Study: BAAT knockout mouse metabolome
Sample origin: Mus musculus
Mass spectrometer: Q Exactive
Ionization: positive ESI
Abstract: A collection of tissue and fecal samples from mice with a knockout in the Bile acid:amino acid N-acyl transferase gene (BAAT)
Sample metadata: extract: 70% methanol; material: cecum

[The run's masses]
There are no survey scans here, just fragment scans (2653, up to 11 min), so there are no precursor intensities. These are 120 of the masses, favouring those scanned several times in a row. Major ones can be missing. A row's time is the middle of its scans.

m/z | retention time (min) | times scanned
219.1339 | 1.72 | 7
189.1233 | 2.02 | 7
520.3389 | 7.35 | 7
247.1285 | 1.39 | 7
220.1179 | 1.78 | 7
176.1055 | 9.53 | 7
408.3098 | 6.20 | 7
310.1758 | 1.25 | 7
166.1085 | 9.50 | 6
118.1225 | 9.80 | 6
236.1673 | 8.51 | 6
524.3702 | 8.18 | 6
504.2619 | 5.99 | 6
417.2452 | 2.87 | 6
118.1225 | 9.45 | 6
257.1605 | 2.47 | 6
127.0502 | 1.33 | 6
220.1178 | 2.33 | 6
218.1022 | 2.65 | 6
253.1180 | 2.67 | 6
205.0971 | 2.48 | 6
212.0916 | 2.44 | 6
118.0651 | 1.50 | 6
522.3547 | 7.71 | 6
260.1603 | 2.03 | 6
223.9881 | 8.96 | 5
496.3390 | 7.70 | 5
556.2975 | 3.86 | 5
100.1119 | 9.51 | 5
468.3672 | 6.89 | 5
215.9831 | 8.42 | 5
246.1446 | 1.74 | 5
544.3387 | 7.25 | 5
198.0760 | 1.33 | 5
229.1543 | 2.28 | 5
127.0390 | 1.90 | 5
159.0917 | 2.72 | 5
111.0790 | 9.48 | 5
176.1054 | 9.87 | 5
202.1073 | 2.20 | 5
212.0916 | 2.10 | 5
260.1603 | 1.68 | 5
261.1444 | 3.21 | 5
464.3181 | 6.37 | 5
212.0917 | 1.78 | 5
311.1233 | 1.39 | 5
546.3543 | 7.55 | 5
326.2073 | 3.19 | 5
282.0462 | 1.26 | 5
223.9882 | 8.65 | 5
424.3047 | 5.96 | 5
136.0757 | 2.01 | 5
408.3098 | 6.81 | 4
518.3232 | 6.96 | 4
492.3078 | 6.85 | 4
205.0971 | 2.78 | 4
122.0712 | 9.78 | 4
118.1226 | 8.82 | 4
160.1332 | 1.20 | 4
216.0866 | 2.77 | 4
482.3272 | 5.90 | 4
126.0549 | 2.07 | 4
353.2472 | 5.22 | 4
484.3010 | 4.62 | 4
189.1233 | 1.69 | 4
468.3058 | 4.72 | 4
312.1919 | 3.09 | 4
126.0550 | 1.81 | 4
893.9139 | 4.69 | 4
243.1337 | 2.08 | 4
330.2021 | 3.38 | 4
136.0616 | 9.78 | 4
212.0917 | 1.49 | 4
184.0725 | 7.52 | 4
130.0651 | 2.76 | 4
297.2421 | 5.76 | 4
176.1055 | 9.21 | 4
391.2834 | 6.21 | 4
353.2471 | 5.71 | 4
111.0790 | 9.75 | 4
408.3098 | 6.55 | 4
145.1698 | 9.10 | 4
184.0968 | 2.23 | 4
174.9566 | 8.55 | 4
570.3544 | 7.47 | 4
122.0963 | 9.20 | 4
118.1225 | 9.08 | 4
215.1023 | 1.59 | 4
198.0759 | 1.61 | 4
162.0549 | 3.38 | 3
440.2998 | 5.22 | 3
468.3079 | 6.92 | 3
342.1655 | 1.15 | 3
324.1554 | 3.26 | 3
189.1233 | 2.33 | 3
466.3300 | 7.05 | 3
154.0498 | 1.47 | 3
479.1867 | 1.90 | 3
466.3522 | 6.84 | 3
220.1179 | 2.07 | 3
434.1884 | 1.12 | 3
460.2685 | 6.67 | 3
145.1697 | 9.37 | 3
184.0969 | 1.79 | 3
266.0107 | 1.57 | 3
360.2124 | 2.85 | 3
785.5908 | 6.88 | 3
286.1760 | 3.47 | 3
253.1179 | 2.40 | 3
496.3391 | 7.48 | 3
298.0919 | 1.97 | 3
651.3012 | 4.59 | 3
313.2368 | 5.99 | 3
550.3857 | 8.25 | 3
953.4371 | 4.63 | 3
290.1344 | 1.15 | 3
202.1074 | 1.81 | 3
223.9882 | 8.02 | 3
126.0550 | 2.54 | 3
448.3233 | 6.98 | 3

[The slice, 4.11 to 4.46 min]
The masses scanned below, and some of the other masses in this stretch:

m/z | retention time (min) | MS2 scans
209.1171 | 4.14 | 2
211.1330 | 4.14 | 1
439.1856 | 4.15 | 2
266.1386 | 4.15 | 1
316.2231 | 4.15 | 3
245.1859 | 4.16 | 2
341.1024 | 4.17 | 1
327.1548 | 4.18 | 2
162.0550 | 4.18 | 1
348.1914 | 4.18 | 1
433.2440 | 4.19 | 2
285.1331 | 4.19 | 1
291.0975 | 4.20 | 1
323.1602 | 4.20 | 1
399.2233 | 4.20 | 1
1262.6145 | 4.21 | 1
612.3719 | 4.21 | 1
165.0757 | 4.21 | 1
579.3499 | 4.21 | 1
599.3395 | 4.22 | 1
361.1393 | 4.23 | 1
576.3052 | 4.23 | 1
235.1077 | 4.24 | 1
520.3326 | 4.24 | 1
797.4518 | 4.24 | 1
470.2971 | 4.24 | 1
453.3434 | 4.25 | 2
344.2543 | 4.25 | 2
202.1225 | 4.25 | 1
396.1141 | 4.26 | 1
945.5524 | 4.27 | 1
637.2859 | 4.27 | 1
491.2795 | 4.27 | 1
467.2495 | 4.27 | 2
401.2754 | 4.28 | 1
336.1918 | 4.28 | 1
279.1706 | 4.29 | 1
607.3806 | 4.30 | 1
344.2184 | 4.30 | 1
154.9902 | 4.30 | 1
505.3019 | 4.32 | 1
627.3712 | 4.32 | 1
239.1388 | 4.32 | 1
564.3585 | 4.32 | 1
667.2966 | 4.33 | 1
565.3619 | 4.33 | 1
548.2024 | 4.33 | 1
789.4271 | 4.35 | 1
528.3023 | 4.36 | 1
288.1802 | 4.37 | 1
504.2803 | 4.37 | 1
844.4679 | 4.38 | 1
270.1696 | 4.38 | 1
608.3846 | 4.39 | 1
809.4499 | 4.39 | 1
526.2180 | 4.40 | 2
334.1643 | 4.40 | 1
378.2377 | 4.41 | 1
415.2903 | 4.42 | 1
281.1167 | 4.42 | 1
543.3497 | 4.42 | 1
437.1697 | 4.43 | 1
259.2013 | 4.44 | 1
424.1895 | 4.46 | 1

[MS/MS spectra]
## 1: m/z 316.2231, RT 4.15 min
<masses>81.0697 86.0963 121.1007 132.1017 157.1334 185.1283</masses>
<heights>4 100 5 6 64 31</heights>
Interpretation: Ion C15H30N3O4+, likely [M+H]+ of C15H29N3O4; structure open.
Peak assignments:
  81.0697: C6H9+
  86.0963: C5H12N+
  121.1007: C9H13+
  132.1017: C6H14NO2+
  157.1334: C8H17N2O+
  185.1283: C9H17N2O2+

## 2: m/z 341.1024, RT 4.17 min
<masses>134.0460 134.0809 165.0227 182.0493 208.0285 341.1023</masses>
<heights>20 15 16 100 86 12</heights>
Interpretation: Tentative composition C19H17O6+. This scan alone may not settle the call. Much of the strong signal is not assigned to this ion.

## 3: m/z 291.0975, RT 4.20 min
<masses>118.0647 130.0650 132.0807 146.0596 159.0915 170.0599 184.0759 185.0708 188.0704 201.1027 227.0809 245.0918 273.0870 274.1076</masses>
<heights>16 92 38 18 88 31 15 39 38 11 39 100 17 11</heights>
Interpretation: Tentatively Malonyltryptophan, O=C(O)CC(=O)NC(Cc1c[nH]c2ccccc12)C(=O)O (C14H14N2O5, [M+H]+). Class: Carboxylic acids and derivatives.
Peak assignments:
  118.0647: C8H8N+
  130.0650: C9H8N+
  132.0807: C9H10N+
  146.0596: C9H8NO+
  159.0915: C10H11N2+
  170.0599: C11H8NO+
  184.0759: C12H10NO+
  185.0708: C11H9N2O+
  188.0704: C11H10NO2+
  201.1027: C12H13N2O+ loss of C2H2O4
  227.0809: C13H11N2O2+ loss of CH2O2 + H2O
  245.0918: C13H13N2O3+ loss of CH2O2
  273.0870: C14H13N2O4+ loss of H2O
Candidates for C14H14N2O5 [M+H]+, with the chance of each:
  Malonyltryptophan, O=C(O)CC(=O)NC(Cc1c[nH]c2ccccc12)C(=O)O: 68%
  something else: 32%

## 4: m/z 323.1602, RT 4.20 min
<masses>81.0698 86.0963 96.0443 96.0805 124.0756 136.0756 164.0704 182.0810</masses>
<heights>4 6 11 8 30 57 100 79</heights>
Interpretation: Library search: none. Ranked ion formulas (unconfirmed): C16H23N2O5+, score 0.37. Small ions: 136.0756 C8H10NO+, 124.0756 C7H10NO+, 96.0805 C6H10N+, 96.0443 C5H6NO+, 86.0963 C5H12N+. Often a marker: 136.0756 (tyrosine immonium); isomers are possible.

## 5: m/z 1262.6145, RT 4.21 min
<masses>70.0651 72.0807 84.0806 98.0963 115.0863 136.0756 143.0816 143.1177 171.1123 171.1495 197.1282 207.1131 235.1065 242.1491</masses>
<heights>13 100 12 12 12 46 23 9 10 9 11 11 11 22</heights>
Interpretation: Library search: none. No confident formula. Small ions: 171.1495 C9H19N2O+, 143.1177 C7H15N2O+, 143.0816 C6H11N2O2+, 136.0756 C8H10NO+, 115.0863 C5H11N2O+, 98.0963 C6H12N+, 84.0806 C5H10N+, 72.0807 C4H10N+, 70.0651 C4H8N+. Often a marker: 136.0756 (tyrosine immonium); isomers are possible.

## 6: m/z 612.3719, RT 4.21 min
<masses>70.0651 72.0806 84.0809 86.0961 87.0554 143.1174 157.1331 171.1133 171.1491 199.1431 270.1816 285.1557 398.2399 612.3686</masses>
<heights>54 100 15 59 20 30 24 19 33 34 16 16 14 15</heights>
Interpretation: Ion C28H50N7O8+, likely [M+H]+ of C28H49N7O8; structure open. This scan alone may not settle the call.
Peak assignments:
  70.0651: C4H8N+
  72.0806: C4H10N+
  84.0809: C5H10N+
  86.0961: C5H12N+
  87.0554: C3H7N2O+
  143.1174: C7H15N2O+
  157.1331: C8H17N2O+
  171.1133: C8H15N2O2+
  171.1491: C9H19N2O+
  199.1431: C10H19N2O2+
  270.1816: C13H24N3O3+
  285.1557: C12H21N4O4+
  398.2399: C18H32N5O5+
  612.3686: precursor

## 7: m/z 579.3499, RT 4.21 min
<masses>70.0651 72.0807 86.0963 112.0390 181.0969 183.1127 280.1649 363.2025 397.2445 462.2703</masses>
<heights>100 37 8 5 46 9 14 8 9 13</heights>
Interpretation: Tentative composition C28H47N6O7+.
Peak assignments:
  70.0651: C4H8N+
  72.0807: C4H10N+
  86.0963: C5H12N+
  112.0390: C5H6NO2+
  181.0969: C9H13N2O2+
  183.1127: C9H15N2O2+
  280.1649: C14H22N3O3+
  363.2025: C18H27N4O4+
  397.2445: C19H33N4O5+
  462.2703: C23H36N5O5+

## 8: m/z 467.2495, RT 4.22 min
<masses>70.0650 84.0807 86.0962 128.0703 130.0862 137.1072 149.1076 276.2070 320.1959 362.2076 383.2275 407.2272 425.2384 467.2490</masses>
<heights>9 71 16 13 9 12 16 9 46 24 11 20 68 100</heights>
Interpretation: Tentative composition C22H35N4O7+. This scan alone may not settle the call.
Peak assignments:
  70.0650: C4H8N+
  84.0807: C5H10N+
  86.0962: C5H12N+
  128.0703: C6H10NO2+
  130.0862: C6H12NO2+
  137.1072: C8H13N2+
  149.1076: C9H13N2+
  276.2070: C16H26N3O+
  320.1959: C17H26N3O3+
  362.2076: C19H28N3O4+
  383.2275: C18H31N4O5+ loss of C4H4O2
  407.2272: C20H31N4O5+ loss of C2H4O2
  425.2384: C20H33N4O6+ loss of C2H2O
  467.2490: precursor

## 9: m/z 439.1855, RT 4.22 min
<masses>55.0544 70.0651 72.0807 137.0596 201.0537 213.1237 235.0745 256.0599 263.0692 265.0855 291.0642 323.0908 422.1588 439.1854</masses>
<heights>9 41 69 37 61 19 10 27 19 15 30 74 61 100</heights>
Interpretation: Ion C24H27N2O6+, likely [M+H]+ of C24H26N2O6; structure open. This scan alone may not settle the call.
Peak assignments:
  55.0544: C4H7+
  70.0651: C4H8N+
  72.0807: C4H10N+
  137.0596: C8H9O2+
  201.0537: C12H9O3+
  213.1237: C10H17N2O3+
  235.0745: C16H11O2+
  256.0599: C14H10NO4+
  263.0692: C17H11O3+
  265.0855: C17H13O3+
  291.0642: C18H11O4+
  323.0908: C19H15O5+
  422.1588: C24H24NO6+ loss of NH3
  439.1854: precursor

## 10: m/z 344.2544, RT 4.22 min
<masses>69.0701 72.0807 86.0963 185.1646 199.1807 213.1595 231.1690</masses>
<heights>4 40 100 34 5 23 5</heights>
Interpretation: Ion C17H34N3O4+, likely [M+H]+ of C17H33N3O4; structure open.
Peak assignments:
  69.0701: C5H9+
  72.0807: C4H10N+
  86.0963: C5H12N+
  185.1646: C10H21N2O+
  199.1807: C11H23N2O+
  213.1595: C11H21N2O2+
  231.1690: C11H23N2O3+
Candidates for C17H33N3O4 [M+H]+, with the chance of each:
  Val-Ile-Ile, CCC(C)C(NC(=O)C(NC(=O)C(N)C(C)C)C(C)CC)C(=O)O: 6%
  Val-Ile-Leu, CCC(C)C(NC(=O)C(N)C(C)C)C(=O)NC(CC(C)C)C(=O)O: 4%
  Val-Leu-Ile, CCC(C)C(NC(=O)C(CC(C)C)NC(=O)C(N)C(C)C)C(=O)O: 3%
  something else: 87%

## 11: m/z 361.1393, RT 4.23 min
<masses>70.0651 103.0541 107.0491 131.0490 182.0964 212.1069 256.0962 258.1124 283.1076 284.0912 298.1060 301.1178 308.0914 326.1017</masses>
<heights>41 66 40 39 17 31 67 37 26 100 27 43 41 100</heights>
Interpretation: Ion C18H21N2O6+, likely [M+H]+ of C18H20N2O6; structure open. This scan alone may not settle the call.
Peak assignments:
  70.0651: C4H8N+
  103.0541: C8H7+
  107.0491: C7H7O+
  131.0490: C9H7O+
  182.0964: C13H12N+
  212.1069: C14H14NO+
  256.0962: C15H14NO3+
  258.1124: C15H16NO3+
  283.1076: C16H15N2O3+ loss of C2H6O3
  284.0912: C16H14NO4+ loss of C2H7NO2
  298.1060: C17H16NO4+ loss of CH5NO2
  301.1178: C16H17N2O4+ loss of C2H4O2
  308.0914: C18H14NO4+ loss of 2 H2O + NH3
  326.1017: C18H16NO5+ loss of H2O + NH3

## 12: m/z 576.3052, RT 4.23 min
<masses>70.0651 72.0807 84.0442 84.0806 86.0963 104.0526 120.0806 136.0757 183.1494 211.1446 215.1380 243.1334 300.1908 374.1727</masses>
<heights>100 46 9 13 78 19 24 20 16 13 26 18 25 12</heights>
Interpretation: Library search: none. No confident formula. Small ions: 136.0757 C8H10NO+, 120.0806 C8H10N+, 86.0963 C5H12N+, 84.0806 C5H10N+, 84.0442 C4H6NO+, 72.0807 C4H10N+, 70.0651 C4H8N+. Often a marker: 136.0757 (tyrosine immonium), 120.0806 (phenylalanine immonium), 86.0963 (leucine or isoleucine immonium); isomers are possible.

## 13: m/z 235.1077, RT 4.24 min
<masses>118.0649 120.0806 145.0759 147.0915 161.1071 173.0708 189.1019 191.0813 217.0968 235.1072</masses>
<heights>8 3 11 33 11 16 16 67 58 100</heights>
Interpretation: Tentatively 4-(2-hydroxyethyl)-6,7-dimethyl-1H-quinoxaline-2,3-dione, Cc1cc2[nH]c(=O)c(=O)n(CCO)c2cc1C (C12H14N2O3, [M+H]+). Class: Diazanaphthalenes.
Peak assignments:
  118.0649: C8H8N+
  120.0806: C8H10N+
  145.0759: C9H9N2+ loss of C3H6O3
  147.0915: C9H11N2+ loss of C3H4O3
  161.1071: C10H13N2+ loss of C2H2O3
  173.0708: C10H9N2O+ loss of C2H6O2
  189.1019: C11H13N2O+ loss of CH2O2
  191.0813: C10H11N2O2+ loss of C2H4O
  217.0968: C12H13N2O2+ loss of H2O
  235.1072: precursor
Candidates for C12H14N2O3 [M+H]+, with the chance of each:
  4-(2-hydroxyethyl)-6,7-dimethyl-1H-quinoxaline-2,3-dione, Cc1cc2[nH]c(=O)c(=O)n(CCO)c2cc1C: 59%
  something else: 41%

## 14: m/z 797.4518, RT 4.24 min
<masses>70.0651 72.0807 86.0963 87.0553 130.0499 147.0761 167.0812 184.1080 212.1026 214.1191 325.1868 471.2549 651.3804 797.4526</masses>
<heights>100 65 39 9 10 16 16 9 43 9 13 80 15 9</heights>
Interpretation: Ion C35H61N10O11+, likely [M+H]+ of C35H60N10O11; structure open.
Peak assignments:
  70.0651: C4H8N+
  72.0807: C4H10N+
  86.0963: C5H12N+
  87.0553: C3H7N2O+
  130.0499: C5H8NO3+
  147.0761: C5H11N2O3+
  167.0812: C8H11N2O2+
  184.1080: C8H14N3O2+
  212.1026: C9H14N3O3+
  214.1191: C9H16N3O3+
  797.4526: precursor

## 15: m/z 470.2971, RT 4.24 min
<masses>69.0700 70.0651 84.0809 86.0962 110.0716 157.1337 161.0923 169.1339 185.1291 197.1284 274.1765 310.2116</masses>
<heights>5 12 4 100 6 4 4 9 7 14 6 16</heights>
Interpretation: Ion C22H40N5O6+, likely [M+H]+ of C22H39N5O6; structure open. This scan alone may not settle the call.
Peak assignments:
  69.0700: C5H9+
  70.0651: C4H8N+
  84.0809: C5H10N+
  86.0962: C5H12N+
  110.0716: C5H8N3+
  157.1337: C8H17N2O+
  161.0923: C6H13N2O3+
  169.1339: C9H17N2O+
  185.1291: C9H17N2O2+
  197.1284: C10H17N2O2+
  274.1765: C12H24N3O4+
  310.2116: C16H28N3O3+

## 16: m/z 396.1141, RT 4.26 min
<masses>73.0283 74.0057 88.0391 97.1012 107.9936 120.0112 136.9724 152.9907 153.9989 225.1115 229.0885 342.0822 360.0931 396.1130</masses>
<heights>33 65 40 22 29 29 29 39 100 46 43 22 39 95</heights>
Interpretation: Tentative composition C15H26NO7S2+.
Peak assignments:
  73.0283: C3H5O2+
  74.0057: C2H4NS+
  88.0391: C3H6NO2+
  97.1012: C7H13+
  120.0112: C3H6NO2S+
  225.1115: C12H17O4+
  229.0885: C11H17O3S+
  342.0822: C15H20NO4S2+ loss of 3 H2O
  360.0931: C15H22NO5S2+ loss of 2 H2O
  396.1130: precursor
Candidates for C15H25NO7S2 [M+H]+, with the chance of each:
  NC(CSSC(CC(=O)CCCCCCCC(=O)O)C(=O)O)C(=O)O (in silico): 11%
  something else: 89%

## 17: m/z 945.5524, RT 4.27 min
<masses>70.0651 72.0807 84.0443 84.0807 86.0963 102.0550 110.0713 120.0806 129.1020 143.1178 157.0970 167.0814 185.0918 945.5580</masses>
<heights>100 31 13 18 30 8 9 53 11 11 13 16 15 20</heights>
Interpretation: Ion C44H73N12O11+, likely [M+H]+ of C44H72N12O11; structure open.
Peak assignments:
  70.0651: C4H8N+
  72.0807: C4H10N+
  84.0443: C4H6NO+
  84.0807: C5H10N+
  86.0963: C5H12N+
  102.0550: C4H8NO2+
  110.0713: C5H8N3+
  120.0806: C8H10N+
  129.1020: C6H13N2O+
  143.1178: C7H15N2O+
  157.0970: C7H13N2O2+
  167.0814: C8H11N2O2+
  185.0918: C8H13N2O3+
  945.5580: precursor

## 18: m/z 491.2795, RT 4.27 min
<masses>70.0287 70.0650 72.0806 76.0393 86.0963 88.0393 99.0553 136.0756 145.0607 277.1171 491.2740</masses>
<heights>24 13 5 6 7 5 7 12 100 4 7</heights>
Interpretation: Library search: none. Ranked ion formulas (unconfirmed): C24H39N6O3S+, score 0.08. Small ions: 145.0607 C5H9N2O3+, 136.0756 C8H10NO+, 99.0553 C4H7N2O+, 86.0963 C5H12N+, 76.0393 C2H6NO2+, 72.0806 C4H10N+, 70.0650 C4H8N+, 70.0287 C3H4NO+.

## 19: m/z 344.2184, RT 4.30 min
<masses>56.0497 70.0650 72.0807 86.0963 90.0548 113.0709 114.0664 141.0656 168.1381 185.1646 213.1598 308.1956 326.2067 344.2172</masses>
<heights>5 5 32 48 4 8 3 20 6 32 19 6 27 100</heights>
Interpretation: Ion C16H30N3O5+, likely [M+H]+ of C16H29N3O5; structure open.
Peak assignments:
  56.0497: C3H6N+
  70.0650: C4H8N+
  72.0807: C4H10N+
  86.0963: C5H12N+
  90.0548: C3H8NO2+
  113.0709: C5H9N2O+
  114.0664: C4H8N3O+
  141.0656: C6H9N2O2+
  168.1381: C10H18NO+
  185.1646: C10H21N2O+
  213.1598: C11H21N2O2+
  308.1956: C16H26N3O3+ loss of 2 H2O
  326.2067: C16H28N3O4+ loss of H2O
  344.2172: precursor

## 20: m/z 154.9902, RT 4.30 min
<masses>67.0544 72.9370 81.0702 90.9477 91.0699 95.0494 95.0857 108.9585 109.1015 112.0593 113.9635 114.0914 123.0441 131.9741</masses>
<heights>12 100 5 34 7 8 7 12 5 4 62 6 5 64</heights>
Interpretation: Reads as inorganic or metal-containing ion.

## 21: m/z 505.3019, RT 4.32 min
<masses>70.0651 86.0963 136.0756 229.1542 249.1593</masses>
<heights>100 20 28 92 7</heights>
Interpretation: Tentatively CCC(C)C(NC(=O)C1CCCN1C(=O)C(NC(=O)C(N)Cc1ccc(O)cc1)C(C)CC)C(=O)O or a related isomer (C26H40N4O6, [M+H]+).
Peak assignments:
  70.0651: C4H8N+
  86.0963: C5H12N+
  136.0756: C8H10NO+
  229.1542: C11H21N2O3+
  249.1593: C14H21N2O2+

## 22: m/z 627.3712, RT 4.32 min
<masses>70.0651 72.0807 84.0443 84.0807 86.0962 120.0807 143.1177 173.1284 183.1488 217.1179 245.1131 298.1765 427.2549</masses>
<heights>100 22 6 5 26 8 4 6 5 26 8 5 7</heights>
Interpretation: Tentatively CCC(C)C(NC(=O)C1CCCN1C(=O)C(NC(=O)C1CCCN1C(=O)C(NC(=O)C(N)CO)C(C)CC)C(C)O)C(=O)O or a related isomer (C29H50N6O9, [M+H]+).
Peak assignments:
  70.0651: C4H8N+
  72.0807: C4H10N+
  84.0443: C4H6NO+
  84.0807: C5H10N+
  86.0962: C5H12N+
  120.0807: C8H10N+
  143.1177: C7H15N2O+
  173.1284: C8H17N2O2+
  183.1488: C10H19N2O+
  217.1179: C9H17N2O4+
  298.1765: C14H24N3O4+
  427.2549: C20H35N4O6+

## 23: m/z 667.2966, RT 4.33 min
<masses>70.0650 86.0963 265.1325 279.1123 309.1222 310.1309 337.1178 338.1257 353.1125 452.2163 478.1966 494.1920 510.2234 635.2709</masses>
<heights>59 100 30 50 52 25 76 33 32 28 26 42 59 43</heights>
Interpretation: Tentative composition C34H43N4O10+.
Peak assignments:
  70.0650: C4H8N+
  86.0963: C5H12N+
  265.1325: C17H17N2O+
  279.1123: C17H15N2O2+
  309.1222: C18H17N2O3+
  310.1309: C18H18N2O3+•
  337.1178: C19H17N2O4+
  338.1257: C19H18N2O4+•
  353.1125: C19H17N2O5+
  452.2163: C25H30N3O5+
  478.1966: C26H28N3O6+
  494.1920: C26H28N3O7+
  510.2234: C27H32N3O7+
  635.2709: C33H39N4O9+ loss of CH4O

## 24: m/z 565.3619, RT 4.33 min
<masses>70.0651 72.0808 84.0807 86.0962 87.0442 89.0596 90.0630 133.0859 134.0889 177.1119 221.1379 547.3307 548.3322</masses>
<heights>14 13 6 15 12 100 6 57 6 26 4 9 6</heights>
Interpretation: [M+NH4]+ of C24H50O13, probably dodecaethylene glycol, OCCOCCOCCOCCOCCOCCOCCOCCOCCOCCOCCOCCO. The selected precursor is its M+1 isotope peak.

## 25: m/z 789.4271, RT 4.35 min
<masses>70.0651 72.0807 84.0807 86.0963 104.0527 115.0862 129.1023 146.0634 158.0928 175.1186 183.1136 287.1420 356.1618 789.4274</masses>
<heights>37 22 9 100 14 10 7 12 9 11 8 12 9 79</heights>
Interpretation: Tentative composition C33H61N10O10S+.
Peak assignments:
  70.0651: C4H8N+
  72.0807: C4H10N+
  84.0807: C5H10N+
  86.0963: C5H12N+
  104.0527: C4H10NS+
  115.0862: C5H11N2O+
  129.1023: C6H13N2O+
  146.0634: C6H12NOS+
  158.0928: C6H12N3O2+
  175.1186: C6H15N4O2+
  789.4274: precursor

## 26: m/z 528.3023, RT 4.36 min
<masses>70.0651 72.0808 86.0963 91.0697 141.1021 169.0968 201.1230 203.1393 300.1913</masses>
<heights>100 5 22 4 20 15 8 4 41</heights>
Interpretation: Ion C24H42N5O8+, likely [M+H]+ of C24H41N5O8; structure open. Class: Polypeptides.
Peak assignments:
  70.0651: C4H8N+
  72.0808: C4H10N+
  86.0963: C5H12N+
  141.1021: C7H13N2O+
  169.0968: C8H13N2O2+
  201.1230: C9H17N2O3+
  203.1393: C9H19N2O3+
  300.1913: C14H26N3O4+

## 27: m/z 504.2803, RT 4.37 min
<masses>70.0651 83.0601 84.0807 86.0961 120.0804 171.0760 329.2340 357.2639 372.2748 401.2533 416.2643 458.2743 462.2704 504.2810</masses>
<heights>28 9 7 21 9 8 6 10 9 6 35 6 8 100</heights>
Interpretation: Tentative composition C25H38N5O6+.
Peak assignments:
  70.0651: C4H8N+
  83.0601: C4H7N2+
  84.0807: C5H10N+
  86.0961: C5H12N+
  120.0804: C8H10N+
  171.0760: C7H11N2O3+
  329.2340: C19H29N4O+
  401.2533: C22H33N4O3+
  416.2643: C22H34N5O3+ loss of C3H4O3
  458.2743: C24H36N5O4+ loss of CH2O2
  462.2704: C23H36N5O5+ loss of C2H2O
  504.2810: precursor

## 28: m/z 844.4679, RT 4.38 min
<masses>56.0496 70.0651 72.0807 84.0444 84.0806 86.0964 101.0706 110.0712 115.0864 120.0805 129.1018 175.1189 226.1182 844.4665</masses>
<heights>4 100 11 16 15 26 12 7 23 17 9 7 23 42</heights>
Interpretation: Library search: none. No confident formula. Small ions: 120.0805 C8H10N+, 115.0864 C5H11N2O+, 110.0712 C5H8N3+, 101.0706 C4H9N2O+, 86.0964 C5H12N+, 84.0806 C5H10N+, 84.0444 C4H6NO+, 72.0807 C4H10N+, 70.0651 C4H8N+. Often a marker: 120.0805 (phenylalanine immonium), 86.0964 (leucine or isoleucine immonium), 84.0806 (lysine or pipecolate immonium); isomers are possible.

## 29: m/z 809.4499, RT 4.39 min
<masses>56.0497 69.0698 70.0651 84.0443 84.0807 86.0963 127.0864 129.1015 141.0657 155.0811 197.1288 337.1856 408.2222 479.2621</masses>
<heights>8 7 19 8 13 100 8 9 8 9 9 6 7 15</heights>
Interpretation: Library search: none. No confident formula. Small ions: 141.0657 C6H9N2O2+, 127.0864 C6H11N2O+, 86.0963 C5H12N+, 84.0807 C5H10N+, 84.0443 C4H6NO+, 70.0651 C4H8N+, 69.0698 C5H9+, 56.0497 C3H6N+. Often a marker: 86.0963 (leucine or isoleucine immonium), 70.0651 (proline immonium); isomers are possible.

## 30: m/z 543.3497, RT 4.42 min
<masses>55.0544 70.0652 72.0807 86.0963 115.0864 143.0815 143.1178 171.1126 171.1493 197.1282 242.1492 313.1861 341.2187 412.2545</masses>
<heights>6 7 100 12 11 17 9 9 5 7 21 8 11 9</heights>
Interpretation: Tentative composition C25H47N6O7+.
Peak assignments:
  55.0544: C4H7+
  70.0652: C4H8N+
  72.0807: C4H10N+
  86.0963: C5H12N+
  115.0864: C5H11N2O+
  143.0815: C6H11N2O2+
  143.1178: C7H15N2O+
  171.1126: C8H15N2O2+
  171.1493: C9H19N2O+
  197.1282: C10H17N2O2+
  242.1492: C11H20N3O3+
  313.1861: C14H25N4O4+
  341.2187: C16H29N4O4+
  412.2545: C19H34N5O5+
Candidates for C25H46N6O7 [M+H]+, with the chance of each:
  CC(C)CC(NC(=O)C(NC(=O)C(C)NC(=O)C(C)NC(=O)C(NC(=O)C(C)N)C(C)C)C(C)C)C(=O)O (in silico): 6%
  CC(C)CC(N)C(=O)NC(C)C(=O)NC(C)C(=O)NC(C(=O)NC(CC(C)C)C(=O)NCC(=O)O)C(C)C: 5%
  CC(C)CC(NC(=O)C(C)NC(=O)CN)C(=O)NC(CC(C)C)C(=O)NC(C)C(=O)NC(C(=O)O)C(C)C: 4%
  something else: 85%

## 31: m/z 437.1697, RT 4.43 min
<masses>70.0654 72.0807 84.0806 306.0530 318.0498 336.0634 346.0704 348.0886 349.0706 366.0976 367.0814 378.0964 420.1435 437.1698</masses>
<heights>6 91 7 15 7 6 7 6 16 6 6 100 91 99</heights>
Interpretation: Ion C24H25N2O6+, likely [M+H]+ of C24H24N2O6; structure open.
Peak assignments:
  70.0654: C4H8N+
  72.0807: C4H10N+
  84.0806: C5H10N+
  306.0530: C18H10O5+•
  349.0706: C20H13O6+ loss of C4H12N2
  366.0976: C20H16NO6+ loss of C4H9N
  378.0964: C21H16NO6+ loss of C3H9N
  420.1435: C24H22NO6+ loss of NH3
  437.1698: precursor

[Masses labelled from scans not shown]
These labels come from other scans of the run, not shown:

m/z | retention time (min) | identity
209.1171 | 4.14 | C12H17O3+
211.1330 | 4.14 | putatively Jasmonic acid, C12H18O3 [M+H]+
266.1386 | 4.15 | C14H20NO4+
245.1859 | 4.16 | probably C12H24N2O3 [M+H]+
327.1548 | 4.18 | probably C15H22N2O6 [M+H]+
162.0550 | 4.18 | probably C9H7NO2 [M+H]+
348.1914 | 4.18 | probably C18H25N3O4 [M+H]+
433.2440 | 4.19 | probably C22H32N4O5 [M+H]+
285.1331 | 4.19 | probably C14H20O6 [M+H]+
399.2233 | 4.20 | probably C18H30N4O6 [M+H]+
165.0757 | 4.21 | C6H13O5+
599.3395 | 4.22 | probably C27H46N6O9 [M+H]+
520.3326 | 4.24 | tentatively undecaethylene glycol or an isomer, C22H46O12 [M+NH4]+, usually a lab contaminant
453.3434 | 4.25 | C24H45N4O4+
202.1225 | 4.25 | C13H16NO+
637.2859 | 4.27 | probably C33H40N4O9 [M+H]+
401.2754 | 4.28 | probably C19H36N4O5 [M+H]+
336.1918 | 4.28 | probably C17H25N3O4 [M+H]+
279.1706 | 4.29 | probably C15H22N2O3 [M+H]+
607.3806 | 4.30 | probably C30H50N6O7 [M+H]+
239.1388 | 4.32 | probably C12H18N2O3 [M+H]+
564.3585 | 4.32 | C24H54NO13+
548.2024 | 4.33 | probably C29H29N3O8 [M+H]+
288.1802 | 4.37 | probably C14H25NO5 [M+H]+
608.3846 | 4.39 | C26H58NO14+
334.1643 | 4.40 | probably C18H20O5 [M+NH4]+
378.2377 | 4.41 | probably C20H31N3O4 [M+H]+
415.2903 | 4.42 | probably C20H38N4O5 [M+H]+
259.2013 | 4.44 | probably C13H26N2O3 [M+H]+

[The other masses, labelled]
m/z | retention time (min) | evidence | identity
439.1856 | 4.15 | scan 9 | probably C24H26N2O6 [M+H]+
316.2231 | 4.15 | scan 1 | probably C15H29N3O4 [M+H]+
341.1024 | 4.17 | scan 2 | tentatively C19H17O6+ (the spectrum may be mixed)
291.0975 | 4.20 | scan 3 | tentatively Malonyltryptophan, C14H14N2O5 [M+H]+
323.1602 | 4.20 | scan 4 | no label
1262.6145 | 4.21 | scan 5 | no label
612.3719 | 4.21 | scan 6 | probably C28H49N7O8 [M+H]+
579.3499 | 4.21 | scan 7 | tentatively C28H47N6O7+
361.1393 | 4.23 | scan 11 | probably C18H20N2O6 [M+H]+
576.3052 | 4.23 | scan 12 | no label
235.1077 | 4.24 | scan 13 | tentatively 4-(2-hydroxyethyl)-6,7-dimethyl-1H-quinoxaline-2,3-dione, C12H14N2O3 [M+H]+
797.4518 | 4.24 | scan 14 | probably C35H60N10O11 [M+H]+
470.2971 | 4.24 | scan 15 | probably C22H39N5O6 [M+H]+
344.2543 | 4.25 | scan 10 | probably C17H33N3O4 [M+H]+
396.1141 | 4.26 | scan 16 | tentatively C15H26NO7S2+
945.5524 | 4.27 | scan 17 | probably C44H72N12O11 [M+H]+
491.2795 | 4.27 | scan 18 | no label
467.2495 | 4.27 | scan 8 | tentatively C22H35N4O7+
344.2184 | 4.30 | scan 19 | probably C16H29N3O5 [M+H]+
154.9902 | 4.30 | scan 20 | probably an inorganic or metal-containing ion
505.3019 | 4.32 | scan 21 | tentatively CCC(C)C(NC(=O)C1CCCN1C(=O)C(NC(=O)C(N)Cc1ccc(O)cc1)C(C)CC)C(=O)O or an isomer, C26H40N4O6 [M+H]+
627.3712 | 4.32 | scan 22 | tentatively CCC(C)C(NC(=O)C1CCCN1C(=O)C(NC(=O)C1CCCN1C(=O)C(NC(=O)C(N)CO)C(C)CC)C(C)O)C(=O)O or an isomer, C29H50N6O9 [M+H]+
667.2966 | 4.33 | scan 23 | tentatively C34H43N4O10+
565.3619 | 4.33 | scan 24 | perhaps an isotope peak of C24H54NO13+
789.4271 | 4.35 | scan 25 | tentatively C33H61N10O10S+
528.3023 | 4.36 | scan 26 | probably C24H41N5O8 [M+H]+
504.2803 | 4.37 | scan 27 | tentatively C25H38N5O6+
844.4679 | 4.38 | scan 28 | no label
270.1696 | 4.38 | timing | probably [M+H-H2O]+ of the molecule that gives 288.1802 (C14H25NO5)
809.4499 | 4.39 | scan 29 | no label
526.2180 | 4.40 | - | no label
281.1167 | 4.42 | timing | probably [M+H-2H2O]+ of the molecule that gives 334.1643 (C18H20O5)
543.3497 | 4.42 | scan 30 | tentatively C25H47N6O7+
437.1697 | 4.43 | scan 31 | probably C24H24N2O6 [M+H]+
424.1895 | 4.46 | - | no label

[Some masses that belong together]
- At 4.37 min, 2 masses probably come from one molecule, C14H25NO5: 288.1802 [M+H]+ and 270.1696 [M+H-H2O]+.
- At 4.40 min, 2 masses probably come from one molecule, C18H20O5: 334.1643 [M+NH4]+ and 281.1167 [M+H-2H2O]+.